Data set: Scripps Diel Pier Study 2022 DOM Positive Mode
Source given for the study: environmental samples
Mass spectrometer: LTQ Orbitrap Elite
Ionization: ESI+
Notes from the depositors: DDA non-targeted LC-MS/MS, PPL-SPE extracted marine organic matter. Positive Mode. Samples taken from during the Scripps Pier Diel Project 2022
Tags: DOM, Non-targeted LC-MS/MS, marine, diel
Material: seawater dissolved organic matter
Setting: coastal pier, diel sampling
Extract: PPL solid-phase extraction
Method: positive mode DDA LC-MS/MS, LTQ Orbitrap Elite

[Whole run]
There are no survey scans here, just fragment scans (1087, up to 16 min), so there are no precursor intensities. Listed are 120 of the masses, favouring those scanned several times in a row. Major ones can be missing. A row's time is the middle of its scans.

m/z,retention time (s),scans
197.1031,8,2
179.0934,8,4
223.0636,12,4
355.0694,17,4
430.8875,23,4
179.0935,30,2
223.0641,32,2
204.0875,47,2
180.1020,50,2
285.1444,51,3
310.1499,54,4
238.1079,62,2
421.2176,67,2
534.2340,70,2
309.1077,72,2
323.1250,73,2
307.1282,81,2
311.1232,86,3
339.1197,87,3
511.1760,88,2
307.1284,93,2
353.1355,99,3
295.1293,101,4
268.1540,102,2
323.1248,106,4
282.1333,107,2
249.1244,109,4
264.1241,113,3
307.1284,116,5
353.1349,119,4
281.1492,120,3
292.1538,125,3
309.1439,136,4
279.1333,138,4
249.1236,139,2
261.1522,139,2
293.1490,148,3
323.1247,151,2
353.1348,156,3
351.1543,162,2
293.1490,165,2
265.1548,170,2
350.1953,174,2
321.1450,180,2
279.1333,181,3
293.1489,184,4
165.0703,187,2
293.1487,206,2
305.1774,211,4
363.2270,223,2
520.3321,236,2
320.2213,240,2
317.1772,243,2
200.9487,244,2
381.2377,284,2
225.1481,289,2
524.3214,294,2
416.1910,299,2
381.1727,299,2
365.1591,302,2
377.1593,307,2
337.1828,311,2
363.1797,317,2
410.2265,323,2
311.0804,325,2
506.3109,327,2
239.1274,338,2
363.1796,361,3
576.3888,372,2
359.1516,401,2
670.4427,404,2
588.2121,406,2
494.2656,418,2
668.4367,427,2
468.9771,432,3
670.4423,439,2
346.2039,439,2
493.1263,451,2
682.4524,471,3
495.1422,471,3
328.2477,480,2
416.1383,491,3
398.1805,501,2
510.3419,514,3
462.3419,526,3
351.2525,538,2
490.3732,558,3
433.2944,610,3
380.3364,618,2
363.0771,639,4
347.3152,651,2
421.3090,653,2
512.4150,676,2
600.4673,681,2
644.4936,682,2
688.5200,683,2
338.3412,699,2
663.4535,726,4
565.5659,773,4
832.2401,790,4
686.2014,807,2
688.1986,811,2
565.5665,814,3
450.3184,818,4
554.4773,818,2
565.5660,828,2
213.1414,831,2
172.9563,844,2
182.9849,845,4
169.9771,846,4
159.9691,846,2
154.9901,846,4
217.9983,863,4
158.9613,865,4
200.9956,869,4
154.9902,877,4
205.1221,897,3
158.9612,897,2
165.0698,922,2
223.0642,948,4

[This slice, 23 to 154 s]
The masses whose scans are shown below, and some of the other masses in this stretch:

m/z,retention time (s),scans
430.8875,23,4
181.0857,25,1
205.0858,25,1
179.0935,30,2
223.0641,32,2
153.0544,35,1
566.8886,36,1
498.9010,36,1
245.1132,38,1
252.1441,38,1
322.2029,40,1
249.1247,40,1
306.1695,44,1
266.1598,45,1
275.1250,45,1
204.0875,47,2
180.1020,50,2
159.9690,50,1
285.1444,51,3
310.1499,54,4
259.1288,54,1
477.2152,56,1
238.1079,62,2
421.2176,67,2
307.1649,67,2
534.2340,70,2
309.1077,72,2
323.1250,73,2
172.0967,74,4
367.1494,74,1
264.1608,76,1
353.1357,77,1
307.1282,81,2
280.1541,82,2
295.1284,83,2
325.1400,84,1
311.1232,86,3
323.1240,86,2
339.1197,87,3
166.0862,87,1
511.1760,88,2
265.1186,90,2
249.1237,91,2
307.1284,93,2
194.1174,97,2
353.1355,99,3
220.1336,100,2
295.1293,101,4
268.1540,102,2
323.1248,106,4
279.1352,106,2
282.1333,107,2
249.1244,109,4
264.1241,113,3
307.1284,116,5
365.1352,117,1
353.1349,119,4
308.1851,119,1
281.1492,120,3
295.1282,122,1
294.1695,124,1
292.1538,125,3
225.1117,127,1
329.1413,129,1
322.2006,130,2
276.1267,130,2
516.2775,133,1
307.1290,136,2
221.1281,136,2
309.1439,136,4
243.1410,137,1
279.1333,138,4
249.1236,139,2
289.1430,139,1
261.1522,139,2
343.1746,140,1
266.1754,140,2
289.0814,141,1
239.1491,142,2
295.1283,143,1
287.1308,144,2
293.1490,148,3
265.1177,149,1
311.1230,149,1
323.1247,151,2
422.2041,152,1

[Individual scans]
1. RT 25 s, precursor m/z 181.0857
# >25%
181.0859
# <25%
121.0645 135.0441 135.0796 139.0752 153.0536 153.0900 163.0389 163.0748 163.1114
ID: Likely formula C10H12O3 ([M+H]+, ion C10H13O3+). Confidence 0.82.
Ranked candidates for C10H12O3 [M+H]+:
- COc1ccc(CCC(=O)O)cc1 (14%)
- not listed (86%)
Peak assignments:
- 181.0859 C10H13O3+ (precursor)
- 163.0748 C10H11O2+ loss of H2O
- 153.0900 C9H13O2+ loss of CO
- 153.0536 C8H9O3+ loss of C2H4
- 139.0752 C8H11O2+ loss of C2H2O
- 135.0796 C9H11O+ loss of CH2O2
- 135.0441 C8H7O2+ loss of C2H6O
- 121.0645 C8H9O+ loss of C2H4O2

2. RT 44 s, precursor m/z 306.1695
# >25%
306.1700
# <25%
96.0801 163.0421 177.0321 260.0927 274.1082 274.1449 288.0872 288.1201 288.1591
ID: Likely formula C17H23NO4 ([M+H]+, ion C17H24NO4+).

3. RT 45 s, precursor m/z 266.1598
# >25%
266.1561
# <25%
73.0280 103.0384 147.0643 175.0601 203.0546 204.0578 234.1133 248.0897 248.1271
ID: Small ions: 147.0643 C6H11O4+, 103.0384 C4H7O3+, 73.0280 C3H5O2+.

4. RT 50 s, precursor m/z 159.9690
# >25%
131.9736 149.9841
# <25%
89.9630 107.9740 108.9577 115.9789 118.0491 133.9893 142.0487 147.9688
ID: Likely inorganic or metal-containing ion. Confidence 0.80.

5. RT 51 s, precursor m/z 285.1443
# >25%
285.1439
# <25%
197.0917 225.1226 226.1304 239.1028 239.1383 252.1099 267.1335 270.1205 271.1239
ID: [M+H]+ of C13H20N2O5, probably Palythene, CC=CNC1=C(OC)C(=NCC(=O)O)CC(O)(CO)C1. Confidence 0.74.
Ranked candidates for C13H20N2O5 [M+H]+:
- Palythene, CC=CNC1=C(OC)C(=NCC(=O)O)CC(O)(CO)C1 (74%)
- not listed (26%)
Peak assignments:
- 285.1439 C13H21N2O5+ (precursor)
- 270.1205 C12H18N2O5+•
- 267.1335 C13H19N2O4+ loss of H2O
- 252.1099 C12H16N2O4+•
- 239.1383 C12H19N2O3+ loss of CH2O2
- 226.1304 C11H18N2O3+•
- 225.1226 C11H17N2O3+ (*N=C1CC(O)(CO)CC(NC=CC)=C1OC)
- 197.0917 C9H13N2O3+ loss of C4H8O2

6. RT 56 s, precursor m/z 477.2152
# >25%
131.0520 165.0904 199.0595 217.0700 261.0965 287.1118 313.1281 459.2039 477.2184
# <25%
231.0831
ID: Mass differences fit H2O to 459.2039. Small ions: 165.0904 C10H13O2+.

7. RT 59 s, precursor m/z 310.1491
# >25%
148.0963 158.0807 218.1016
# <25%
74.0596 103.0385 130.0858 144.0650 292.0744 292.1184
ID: Likely formula C12H23NO8 ([M+H]+, ion C12H24NO8+). Confidence 0.91.
Ranked candidates for C12H23NO8 [M+H]+:
- COC1OC(CC2(CO)NCC(O)C2O)C(O)C(O)C1O (7%)
- COC1OC(CN2CC(O)C(O)C2CO)C(O)C(O)C1O (5%)
- not listed (88%)
Peak assignments:
- 218.1016 C9H16NO5+ loss of C3H8O3
- 158.0807 C7H12NO3+
- 148.0963 C6H14NO3+
- 144.0650 C6H10NO3+
- 130.0858 C6H12NO2+
- 103.0385 C4H7O3+
- 74.0596 C3H8NO+

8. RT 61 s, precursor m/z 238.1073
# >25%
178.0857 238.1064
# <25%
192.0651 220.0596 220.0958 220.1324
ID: Likely formula C12H15NO4 ([M+H]+, ion C12H16NO4+). Confidence 0.92.
Peak assignments:
- 238.1064 C12H16NO4+ (precursor)
- 220.0958 C12H14NO3+ loss of H2O
- 192.0651 C10H10NO3+ loss of C2H6O
- 178.0857 C10H12NO2+ loss of C2H4O2

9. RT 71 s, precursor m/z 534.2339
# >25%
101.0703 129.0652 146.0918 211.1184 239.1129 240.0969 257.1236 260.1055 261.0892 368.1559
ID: Likely formula C20H35N7O8S ([M+H]+, ion C20H36N7O8S+). Confidence 0.99.
Ranked candidates for C20H35N7O8S [M+H]+:
- CSCCC(NC(=O)C(CCC(N)=O)NC(=O)C(CCC(N)=O)NC(=O)C(N)CCC(N)=O)C(=O)O (in silico) (19%)
- not listed (81%)
Peak assignments:
- 257.1236 C10H17N4O4+
- 240.0969 C10H14N3O4+
- 239.1129 C10H15N4O3+
- 211.1184 C9H15N4O2+
- 146.0918 C5H12N3O2+
- 129.0652 C5H9N2O2+
- 101.0703 C4H9N2O+

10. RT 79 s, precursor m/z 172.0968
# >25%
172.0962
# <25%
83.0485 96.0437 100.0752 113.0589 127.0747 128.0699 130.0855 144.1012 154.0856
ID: Ion formula probably C8H14NO3+. Confidence 0.85.
Peak assignments:
- 172.0962 C8H14NO3+ (precursor)
- 154.0856 C8H12NO2+ loss of H2O
- 144.1012 C7H14NO2+ loss of CO
- 130.0855 C6H12NO2+ loss of C2H2O
- 128.0699 C6H10NO2+ loss of C2H4O
- 127.0747 C7H11O2+ loss of CH3NO
- 113.0589 C6H9O2+ loss of C2H5NO
- 100.0752 C5H10NO+ loss of C3H4O2
- 96.0437 C5H6NO+ loss of C3H8O2
- 83.0485 C5H7O+ loss of C3H7NO2

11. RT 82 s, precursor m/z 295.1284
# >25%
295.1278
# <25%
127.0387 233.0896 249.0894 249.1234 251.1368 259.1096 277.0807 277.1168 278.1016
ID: Ion formula C14H19N2O5+; adduct and structure open. Confidence 0.95.
Peak assignments:
- 295.1278 C14H19N2O5+ (precursor)
- 278.1016 C14H16NO5+ loss of NH3
- 277.1168 C14H17N2O4+ loss of H2O
- 127.0387 C6H7O3+

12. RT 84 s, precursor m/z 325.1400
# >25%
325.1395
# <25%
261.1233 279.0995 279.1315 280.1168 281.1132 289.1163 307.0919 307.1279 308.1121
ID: Likely formula C15H20N2O6 ([M+H]+, ion C15H21N2O6+). Confidence 0.79.
Peak assignments:
- 325.1395 C15H21N2O6+ (precursor)
- 308.1121 C15H18NO6+ loss of NH3
- 307.1279 C15H19N2O5+ loss of H2O
- 289.1163 C15H17N2O4+ loss of 2 H2O
- 280.1168 C14H18NO5+ loss of CH3NO

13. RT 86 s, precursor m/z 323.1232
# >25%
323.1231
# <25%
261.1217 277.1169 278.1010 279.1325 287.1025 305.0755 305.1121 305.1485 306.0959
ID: Ion formula C15H19N2O6+; adduct and structure open. Confidence 0.99.
Peak assignments:
- 323.1231 C15H19N2O6+ (precursor)
- 306.0959 C15H16NO6+ loss of NH3
- 305.1121 C15H17N2O5+ loss of H2O
- 279.1325 C14H19N2O4+ loss of CO2
- 278.1010 C14H16NO5+ loss of CH3NO
- 277.1169 C14H17N2O4+ loss of CH2O2
- 261.1217 C14H17N2O3+ loss of CH2O3

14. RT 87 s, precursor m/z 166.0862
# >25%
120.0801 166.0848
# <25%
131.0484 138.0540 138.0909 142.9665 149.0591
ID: Level 2: Phenylalanine | C9H11NO2 | [M+H]+ | NC(Cc1ccccc1)C(=O)O.
Peak assignments:
- 166.0848 C9H12NO2+ (precursor)
- 149.0591 C9H9O2+ loss of NH3
- 131.0484 C9H7O+ loss of H2O + NH3
- 120.0801 C8H10N+ loss of CH2O2

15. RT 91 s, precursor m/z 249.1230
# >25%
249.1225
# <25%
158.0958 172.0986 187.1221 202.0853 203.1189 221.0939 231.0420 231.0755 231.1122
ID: Likely formula C13H16N2O3 ([M+H]+, ion C13H17N2O3+). Confidence 0.72.
Peak assignments:
- 249.1225 C13H17N2O3+ (precursor)
- 231.1122 C13H15N2O2+ loss of H2O
- 202.0853 C12H12NO2+ loss of CH5NO
- 187.1221 C12H15N2+ loss of CH2O3
- 158.0958 C11H12N+ loss of C2H5NO3

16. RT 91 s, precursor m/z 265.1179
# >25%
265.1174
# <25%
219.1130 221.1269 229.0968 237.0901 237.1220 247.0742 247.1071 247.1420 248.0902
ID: Ion formula C13H17N2O4+; adduct and structure open. Confidence 0.99.
Ranked candidates for C13H16N2O4 [M+H]+:
- Sanguinolentaquinone, O=C1C=C(NCCCO)c2c(CCO)c[nH]c2C1=O (18%)
- not listed (82%)
Peak assignments:
- 265.1174 C13H17N2O4+ (precursor)
- 248.0902 C13H14NO4+ loss of NH3
- 247.1071 C13H15N2O3+ loss of H2O
- 237.1220 C12H17N2O3+ loss of CO
- 229.0968 C13H13N2O2+ loss of 2 H2O
- 221.1269 C12H17N2O2+ loss of CO2

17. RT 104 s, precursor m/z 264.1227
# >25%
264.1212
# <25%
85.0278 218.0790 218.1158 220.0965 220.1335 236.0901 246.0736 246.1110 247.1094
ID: Ion formula C14H18NO4+; adduct and structure open. This ion alone may not settle the call. Confidence 0.95.
Peak assignments:
- 264.1212 C14H18NO4+ (precursor)
- 246.1110 C14H16NO3+ loss of H2O
- 236.0901 C12H14NO4+ loss of C2H4
- 220.0965 C12H14NO3+ loss of C2H4O
- 218.1158 C13H16NO2+ loss of CH2O2
- 85.0278 C4H5O2+

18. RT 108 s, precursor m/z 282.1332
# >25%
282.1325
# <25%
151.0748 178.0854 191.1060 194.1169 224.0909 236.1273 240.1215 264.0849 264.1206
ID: Likely formula C14H19NO5 ([M+H]+, ion C14H20NO5+). Confidence 0.97.
Peak assignments:
- 282.1325 C14H20NO5+ (precursor)
- 240.1215 C12H18NO4+ loss of C2H2O
- 236.1273 C13H18NO3+ loss of CH2O2
- 224.0909 C11H14NO4+ loss of C3H6O
- 194.1169 C11H16NO2+ loss of C3H4O3
- 191.1060 C12H15O2+ loss of C2H5NO3
- 178.0854 C10H12NO2+
- 151.0748 C9H11O2+

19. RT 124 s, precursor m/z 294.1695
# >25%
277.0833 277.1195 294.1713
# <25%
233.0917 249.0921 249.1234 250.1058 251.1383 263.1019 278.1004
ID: Likely metal adduct ion. Confidence 0.71.

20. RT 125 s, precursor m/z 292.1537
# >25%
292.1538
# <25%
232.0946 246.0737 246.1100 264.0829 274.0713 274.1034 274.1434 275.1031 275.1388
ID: Ion formula probably C16H22NO4+.

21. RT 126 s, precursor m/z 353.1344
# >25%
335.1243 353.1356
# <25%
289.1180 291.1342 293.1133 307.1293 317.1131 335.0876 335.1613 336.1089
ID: Mass differences fit 2 H2O to 317.1131, C2H4O2 to 293.1133, CH2O2 + H2O to 289.1180.

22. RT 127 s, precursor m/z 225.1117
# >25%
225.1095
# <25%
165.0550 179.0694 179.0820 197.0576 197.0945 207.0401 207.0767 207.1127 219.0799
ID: Mass differences fit C2H6O to 179.0694.

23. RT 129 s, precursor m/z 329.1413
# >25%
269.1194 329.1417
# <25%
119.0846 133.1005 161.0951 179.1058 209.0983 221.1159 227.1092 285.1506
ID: Mass differences fit CO2 to 285.1506, C2H4O2 to 269.1194. Candidate ion formulas, none certain: C16H25O5S+ 0.89. The first would be C16H24O5S as [M+H]+. If C16H25O5S+: fragments: 285.1506 C15H25O3S+, 269.1194 C14H21O3S+, 227.1092 C12H19O2S+, 221.1159 C13H17O3+, 209.0983 C12H17OS+, 179.1058 C11H15O2+, 161.0951 C11H13O+, 133.1005 C10H13+, 119.0846 C9H11+.

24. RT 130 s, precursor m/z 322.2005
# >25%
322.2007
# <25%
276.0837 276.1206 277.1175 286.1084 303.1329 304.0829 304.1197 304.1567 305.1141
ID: Ion formula probably C18H28NO4+. This scan alone may not settle the call.

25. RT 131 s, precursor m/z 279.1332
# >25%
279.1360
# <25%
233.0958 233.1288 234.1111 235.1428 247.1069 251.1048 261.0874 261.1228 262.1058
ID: Mass differences fit NH3 to 262.1058, H2O to 261.1228, CH4O to 247.1069, CO2 to 235.1428.

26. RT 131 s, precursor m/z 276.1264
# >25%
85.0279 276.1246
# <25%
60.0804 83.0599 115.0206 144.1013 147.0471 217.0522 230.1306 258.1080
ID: Ion formula probably C12H22NO4S+. Confidence 0.88.
Peak assignments:
- 276.1246 C12H22NO4S+ (precursor)
- 217.0522 C9H13O4S+ loss of C3H9N
- 144.1013 C7H14NO2+
- 115.0206 C5H7OS+
- 85.0279 C4H5O2+

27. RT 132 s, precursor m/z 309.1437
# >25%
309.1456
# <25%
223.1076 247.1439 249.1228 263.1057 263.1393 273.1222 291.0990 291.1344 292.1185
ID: Mass differences fit 2 H2O to 273.1222, C2H4O2 to 249.1228.

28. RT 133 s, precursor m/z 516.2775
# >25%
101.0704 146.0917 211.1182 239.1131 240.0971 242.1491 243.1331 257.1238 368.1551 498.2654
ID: Likely formula C21H37N7O8 ([M+H]+, ion C21H38N7O8+). Confidence 0.99.
Ranked candidates for C21H37N7O8 [M+H]+:
- CC(C)CC(NC(=O)C(CCC(N)=O)NC(=O)C(CCC(N)=O)NC(=O)C(N)CCC(N)=O)C(=O)O (in silico) (7%)
- CCC(C)C(NC(=O)C(CCC(N)=O)NC(=O)C(CCC(N)=O)NC(=O)C(N)CCC(N)=O)C(=O)O (in silico) (5%)
- not listed (88%)
Peak assignments:
- 498.2654 C21H36N7O7+ loss of H2O
- 368.1551 C15H22N5O6+
- 257.1238 C10H17N4O4+
- 243.1331 C11H19N2O4+
- 242.1491 C11H20N3O3+
- 240.0971 C10H14N3O4+
- 239.1131 C10H15N4O3+
- 211.1182 C9H15N4O2+
- 146.0917 C5H12N3O2+
- 101.0704 C4H9N2O+

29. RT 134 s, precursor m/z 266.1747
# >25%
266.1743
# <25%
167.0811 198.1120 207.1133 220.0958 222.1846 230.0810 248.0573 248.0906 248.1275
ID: Ion formula C15H24NO3+; adduct and structure open. This scan alone may not settle the call.

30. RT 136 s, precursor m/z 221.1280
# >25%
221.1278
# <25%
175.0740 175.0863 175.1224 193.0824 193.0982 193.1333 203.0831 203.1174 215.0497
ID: Likely formula C12H16N2O2 ([M+H]+, ion C12H17N2O2+). Confidence 0.78.
Ranked candidates for C12H16N2O2 [M+H]+:
- Collacyclumine C, CC1=C2NC(C)(C)C(=O)C2=NC(C)(C)C1=O (6%)
- 4-(5,6,7,8-tetrahydro-1,8-naphthyridin-2-yl)butanoic acid, O=C(O)CCCc1ccc2c(n1)NCCC2 (4%)
- not listed (90%)
Peak assignments:
- 221.1278 C12H17N2O2+ (precursor)
- 203.1174 C12H15N2O+ loss of H2O
- 193.1333 C11H17N2O+ loss of CO
- 175.1224 C11H15N2+ loss of CH2O2
- 175.0863 C10H11N2O+ loss of C2H6O
- 175.0740 C11H11O2+ loss of CH6N2

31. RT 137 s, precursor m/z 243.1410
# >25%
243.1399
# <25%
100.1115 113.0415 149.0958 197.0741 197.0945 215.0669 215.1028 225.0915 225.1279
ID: Unassigned.

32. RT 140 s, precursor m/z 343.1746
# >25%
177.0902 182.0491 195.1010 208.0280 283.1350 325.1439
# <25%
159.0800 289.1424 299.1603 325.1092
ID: Likely metal adduct ion. Confidence 0.53.

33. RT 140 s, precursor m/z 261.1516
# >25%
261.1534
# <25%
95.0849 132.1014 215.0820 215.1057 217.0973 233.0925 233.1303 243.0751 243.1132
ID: Small ions: 132.1014 C6H14NO2+, 95.0849 C7H11+.

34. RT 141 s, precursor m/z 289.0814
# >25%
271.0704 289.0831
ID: Mass differences fit H2O to 271.0704. Candidate ion formulas, none certain: C14H13N2O5+ 0.90; C12H15F2N2O2S+ 0.10. The first would be C14H12N2O5 as [M+H]+.

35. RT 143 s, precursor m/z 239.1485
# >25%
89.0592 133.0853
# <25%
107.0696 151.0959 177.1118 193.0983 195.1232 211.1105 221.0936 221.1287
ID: [M+H]+ of C10H22O6, probably pentaethylene glycol, OCCOCCOCCOCCOCCO. Confidence 0.83.
Ranked candidates for C10H22O6 [M+H]+:
- pentaethylene glycol, OCCOCCOCCOCCOCCO (83%)
- not listed (17%)
Peak assignments:
- 177.1118 C8H17O4+ (*CCOCCOCCOCCO)
- 151.0959 C6H15O4+ (*OCCOCCOCCO)
- 133.0853 C6H13O3+ (*CCOCCOCCO)
- 107.0696 C4H11O3+ (*OCCOCCO)
- 89.0592 C4H9O2+ (*CCOCCO)

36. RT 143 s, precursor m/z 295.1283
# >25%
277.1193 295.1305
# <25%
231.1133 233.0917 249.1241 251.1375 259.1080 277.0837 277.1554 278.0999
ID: Mass differences fit NH3 to 278.0999.

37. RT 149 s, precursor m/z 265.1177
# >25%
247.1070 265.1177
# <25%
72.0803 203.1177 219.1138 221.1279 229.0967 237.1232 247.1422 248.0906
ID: Likely formula C13H16N2O4 ([M+H]+, ion C13H17N2O4+). Confidence 0.72.
Peak assignments:
- 265.1177 C13H17N2O4+ (precursor)
- 248.0906 C13H14NO4+ loss of NH3
- 247.1070 C13H15N2O3+ loss of H2O
- 237.1232 C12H17N2O3+ loss of CO
- 229.0967 C13H13N2O2+ loss of 2 H2O
- 221.1279 C12H17N2O2+ loss of CO2
- 203.1177 C12H15N2O+ loss of CH2O3
- 72.0803 C4H10N+

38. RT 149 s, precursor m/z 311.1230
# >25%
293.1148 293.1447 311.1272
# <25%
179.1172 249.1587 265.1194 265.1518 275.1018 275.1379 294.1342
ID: Ion formula probably C14H19N2O6+.

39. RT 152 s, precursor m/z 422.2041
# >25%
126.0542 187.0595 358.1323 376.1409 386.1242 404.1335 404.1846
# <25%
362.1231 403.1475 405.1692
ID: Small ions: 126.0542 C6H8NO2+.

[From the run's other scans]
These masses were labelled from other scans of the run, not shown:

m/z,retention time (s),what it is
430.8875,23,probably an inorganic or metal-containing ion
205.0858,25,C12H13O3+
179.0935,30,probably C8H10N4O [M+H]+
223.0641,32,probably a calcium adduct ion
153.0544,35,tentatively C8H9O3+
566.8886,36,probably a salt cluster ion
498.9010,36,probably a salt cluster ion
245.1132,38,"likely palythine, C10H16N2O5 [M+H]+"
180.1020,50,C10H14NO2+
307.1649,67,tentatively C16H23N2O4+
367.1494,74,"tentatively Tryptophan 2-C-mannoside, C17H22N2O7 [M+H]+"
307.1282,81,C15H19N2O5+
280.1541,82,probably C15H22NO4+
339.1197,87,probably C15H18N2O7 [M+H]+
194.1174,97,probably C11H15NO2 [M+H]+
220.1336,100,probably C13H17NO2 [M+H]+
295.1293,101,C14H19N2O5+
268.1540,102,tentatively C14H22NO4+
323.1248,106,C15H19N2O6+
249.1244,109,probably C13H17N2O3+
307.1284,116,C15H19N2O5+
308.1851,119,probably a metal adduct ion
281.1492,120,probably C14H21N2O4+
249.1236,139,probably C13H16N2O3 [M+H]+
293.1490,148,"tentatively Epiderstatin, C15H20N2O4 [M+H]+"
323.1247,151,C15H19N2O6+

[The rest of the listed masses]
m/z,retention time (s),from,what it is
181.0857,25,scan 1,probably C10H12O3 [M+H]+
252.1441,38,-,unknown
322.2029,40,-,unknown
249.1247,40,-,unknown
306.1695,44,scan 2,probably C17H23NO4 [M+H]+
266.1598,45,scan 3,unknown
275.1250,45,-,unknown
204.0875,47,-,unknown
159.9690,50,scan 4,probably an inorganic or metal-containing ion
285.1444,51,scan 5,"likely Palythene, C13H20N2O5 [M+H]+"
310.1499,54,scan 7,probably C12H23NO8 [M+H]+
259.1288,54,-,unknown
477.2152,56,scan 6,unknown
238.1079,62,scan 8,probably C12H15NO4 [M+H]+
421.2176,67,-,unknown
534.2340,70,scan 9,probably C20H35N7O8S [M+H]+
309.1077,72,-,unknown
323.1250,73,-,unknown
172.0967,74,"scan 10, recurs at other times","tentatively C8H14NO3+ (perhaps background, or a peak's tail)"
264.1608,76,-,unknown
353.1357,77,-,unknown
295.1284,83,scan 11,C14H19N2O5+
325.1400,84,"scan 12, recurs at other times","probably C15H20N2O6 [M+H]+ (perhaps background, or a peak's tail)"
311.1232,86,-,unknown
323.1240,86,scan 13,C15H19N2O6+
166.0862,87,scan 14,"putatively Phenylalanine, C9H11NO2 [M+H]+"
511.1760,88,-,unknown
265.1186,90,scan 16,C13H17N2O4+
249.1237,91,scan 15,probably C13H16N2O3 [M+H]+
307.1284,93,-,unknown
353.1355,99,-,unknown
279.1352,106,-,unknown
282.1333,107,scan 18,probably C14H19NO5 [M+H]+
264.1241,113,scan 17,probably C14H18NO4+
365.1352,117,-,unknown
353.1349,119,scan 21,unknown
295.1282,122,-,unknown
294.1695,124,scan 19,probably a metal adduct ion
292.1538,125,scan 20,tentatively C16H22NO4+
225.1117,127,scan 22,unknown
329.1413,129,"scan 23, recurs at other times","unknown (perhaps background, or a peak's tail)"
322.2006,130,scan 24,tentatively C18H28NO4+
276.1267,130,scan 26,tentatively C12H22NO4S+
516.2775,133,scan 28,probably C21H37N7O8 [M+H]+
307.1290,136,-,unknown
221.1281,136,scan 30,probably C12H16N2O2 [M+H]+
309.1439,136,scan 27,unknown
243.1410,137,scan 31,unknown
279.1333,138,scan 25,unknown
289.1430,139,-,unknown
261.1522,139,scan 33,unknown
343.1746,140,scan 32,probably a metal adduct ion
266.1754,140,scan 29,probably C15H24NO3+
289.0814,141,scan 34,unknown
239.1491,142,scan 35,"likely pentaethylene glycol, C10H22O6 [M+H]+, usually a lab contaminant"
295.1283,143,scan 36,unknown
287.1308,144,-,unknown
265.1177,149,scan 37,probably C13H16N2O4 [M+H]+
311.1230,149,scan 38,tentatively C14H19N2O6+
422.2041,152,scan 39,unknown